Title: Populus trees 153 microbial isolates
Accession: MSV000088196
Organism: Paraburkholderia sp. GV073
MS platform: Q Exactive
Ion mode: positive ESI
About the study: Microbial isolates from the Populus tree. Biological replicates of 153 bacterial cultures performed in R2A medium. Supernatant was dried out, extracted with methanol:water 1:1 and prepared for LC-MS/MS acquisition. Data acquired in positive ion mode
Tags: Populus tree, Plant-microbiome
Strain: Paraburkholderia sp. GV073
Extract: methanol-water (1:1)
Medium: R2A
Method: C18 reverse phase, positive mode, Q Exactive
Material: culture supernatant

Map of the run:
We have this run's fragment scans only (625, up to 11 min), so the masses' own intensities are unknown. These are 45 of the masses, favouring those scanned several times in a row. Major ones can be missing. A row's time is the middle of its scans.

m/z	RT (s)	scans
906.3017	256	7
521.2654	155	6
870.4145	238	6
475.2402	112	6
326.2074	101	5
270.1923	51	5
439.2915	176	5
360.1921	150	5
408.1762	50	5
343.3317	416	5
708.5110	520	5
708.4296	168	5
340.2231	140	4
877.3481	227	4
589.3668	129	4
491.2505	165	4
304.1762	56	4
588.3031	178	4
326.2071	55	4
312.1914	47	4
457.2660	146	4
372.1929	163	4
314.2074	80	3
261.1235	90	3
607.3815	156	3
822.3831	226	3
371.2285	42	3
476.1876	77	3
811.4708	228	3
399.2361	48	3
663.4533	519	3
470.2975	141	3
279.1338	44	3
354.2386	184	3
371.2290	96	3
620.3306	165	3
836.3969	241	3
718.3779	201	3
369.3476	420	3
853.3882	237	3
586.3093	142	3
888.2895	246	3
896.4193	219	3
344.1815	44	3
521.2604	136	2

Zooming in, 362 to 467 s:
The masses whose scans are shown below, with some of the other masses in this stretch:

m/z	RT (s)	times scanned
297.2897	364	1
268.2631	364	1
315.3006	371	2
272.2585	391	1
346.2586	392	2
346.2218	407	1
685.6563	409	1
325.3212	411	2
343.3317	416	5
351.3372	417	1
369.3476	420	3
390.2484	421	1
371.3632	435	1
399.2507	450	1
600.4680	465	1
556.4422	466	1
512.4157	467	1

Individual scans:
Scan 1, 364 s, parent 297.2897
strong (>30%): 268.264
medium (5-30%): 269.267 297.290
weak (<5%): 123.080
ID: Ion formula probably C18H37N2O+.
Assigned peaks:
  m/z 268.264 C17H34NO+
  m/z 297.290 precursor

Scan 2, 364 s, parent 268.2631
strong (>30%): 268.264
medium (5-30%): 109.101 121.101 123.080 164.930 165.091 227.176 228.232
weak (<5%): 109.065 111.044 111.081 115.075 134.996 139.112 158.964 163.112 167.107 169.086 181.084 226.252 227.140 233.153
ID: Mass differences fit C2H2O to 226.252. Fragments with one fitting formula: 139.112 C9H15O+, 111.081 C7H11O+, 109.101 C8H13+.

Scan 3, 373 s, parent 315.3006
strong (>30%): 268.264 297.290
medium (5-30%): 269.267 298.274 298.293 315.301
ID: Likely formula C18H38N2O2 ([M+H]+, ion C18H39N2O2+).
Assigned peaks:
  m/z 268.264 C17H34NO+
  m/z 297.290 C18H37N2O+
  m/z 298.274 C18H36NO2+
  m/z 315.301 precursor

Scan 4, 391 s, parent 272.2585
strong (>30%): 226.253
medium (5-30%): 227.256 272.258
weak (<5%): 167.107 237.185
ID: Tentatively 2-aminohexadecanoic acid, CCCCCCCCCCCCCCC(N)C(=O)O or a related isomer (C16H33NO2, [M+H]+). Likely class: Carboxylic acids and derivatives.
Assigned peaks:
  m/z 226.253 C15H32N+
  m/z 272.258 precursor

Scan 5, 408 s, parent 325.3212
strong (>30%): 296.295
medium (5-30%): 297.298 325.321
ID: Ion formula probably C20H41N2O+.
Assigned peaks:
  m/z 296.295 C19H38NO+
  m/z 325.321 precursor

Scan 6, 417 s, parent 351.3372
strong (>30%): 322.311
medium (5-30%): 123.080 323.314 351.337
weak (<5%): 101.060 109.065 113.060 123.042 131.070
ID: A weak lead: FA 19:2 amide of 1,3-diaminopropane, C22H42N2O, [M+H]+.
Assigned peaks:
  m/z 123.080 C8H11O+
  m/z 322.311 C21H40NO+
  m/z 351.337 precursor

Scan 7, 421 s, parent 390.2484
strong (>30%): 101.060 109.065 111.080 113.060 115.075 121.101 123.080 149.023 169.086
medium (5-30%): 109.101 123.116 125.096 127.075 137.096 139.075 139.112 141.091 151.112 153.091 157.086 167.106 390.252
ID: Likely formula C19H32O7 ([M+NH4]+, ion C19H36NO7+).
Assigned peaks:
  m/z 101.060 C5H9O2+
  m/z 109.065 C7H9O+
  m/z 109.101 C8H13+
  m/z 111.080 C7H11O+
  m/z 113.060 C6H9O2+
  m/z 115.075 C6H11O2+
  m/z 121.101 C9H13+
  m/z 123.080 C8H11O+
  m/z 123.116 C9H15+
  m/z 125.096 C8H13O+
  m/z 127.075 C7H11O2+
  m/z 137.096 C9H13O+
  m/z 139.075 C8H11O2+
  m/z 139.112 C9H15O+
  m/z 141.091 C8H13O2+
  m/z 149.023 C8H5O3+
  m/z 151.112 C10H15O+
  m/z 153.091 C9H13O2+
  m/z 157.086 C8H13O3+
  m/z 167.106 C10H15O2+
  m/z 169.086 C9H13O3+
  m/z 390.252 precursor

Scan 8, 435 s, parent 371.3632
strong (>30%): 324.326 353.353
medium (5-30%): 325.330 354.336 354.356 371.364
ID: Likely formula C22H46N2O2 ([M+H]+, ion C22H47N2O2+).
Assigned peaks:
  m/z 324.326 C21H42NO+
  m/z 353.353 C22H45N2O+
  m/z 354.336 C22H44NO2+
  m/z 371.364 precursor

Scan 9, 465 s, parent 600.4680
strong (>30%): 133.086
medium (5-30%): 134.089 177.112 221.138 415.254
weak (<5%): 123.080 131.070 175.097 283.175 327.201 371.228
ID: [M+NH4]+ of C30H62O10; probably Polidocanol, CCCCCCCCCCCCOCCOCCOCCOCCOCCOCCOCCOCCOCCO or a near isomer. Likely class: Organooxygen compounds.
Assigned peaks:
  m/z 133.086 C6H13O3+
  m/z 177.112 C8H17O4+
  m/z 221.138 C10H21O5+
  m/z 415.254 C18H39O10+

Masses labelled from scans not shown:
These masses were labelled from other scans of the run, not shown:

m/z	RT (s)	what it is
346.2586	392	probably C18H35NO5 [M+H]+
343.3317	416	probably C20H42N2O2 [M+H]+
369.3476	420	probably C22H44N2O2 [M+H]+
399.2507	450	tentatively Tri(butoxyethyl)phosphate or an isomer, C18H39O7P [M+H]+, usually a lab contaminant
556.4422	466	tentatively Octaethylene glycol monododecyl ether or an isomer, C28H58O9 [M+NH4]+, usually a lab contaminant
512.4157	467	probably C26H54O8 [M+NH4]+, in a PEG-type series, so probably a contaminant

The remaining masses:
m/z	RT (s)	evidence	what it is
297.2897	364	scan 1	tentatively C18H37N2O+
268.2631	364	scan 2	not assigned
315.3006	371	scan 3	probably C18H38N2O2 [M+H]+
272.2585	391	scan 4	tentatively 2-aminohexadecanoic acid or an isomer, C16H33NO2 [M+H]+
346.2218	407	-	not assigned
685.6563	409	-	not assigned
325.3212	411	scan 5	tentatively C20H41N2O+
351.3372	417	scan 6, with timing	tentatively FA 19:2 amide of 1,3-diaminopropane, C22H42N2O [M+H]+, though it may just be [M+H-H2O]+ of the molecule that gives 369.3476 (C22H44N2O2)
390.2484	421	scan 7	probably C19H32O7 [M+NH4]+
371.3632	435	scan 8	probably C22H46N2O2 [M+H]+
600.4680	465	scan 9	likely Polidocanol or an isomer, C30H62O10 [M+NH4]+, usually a lab contaminant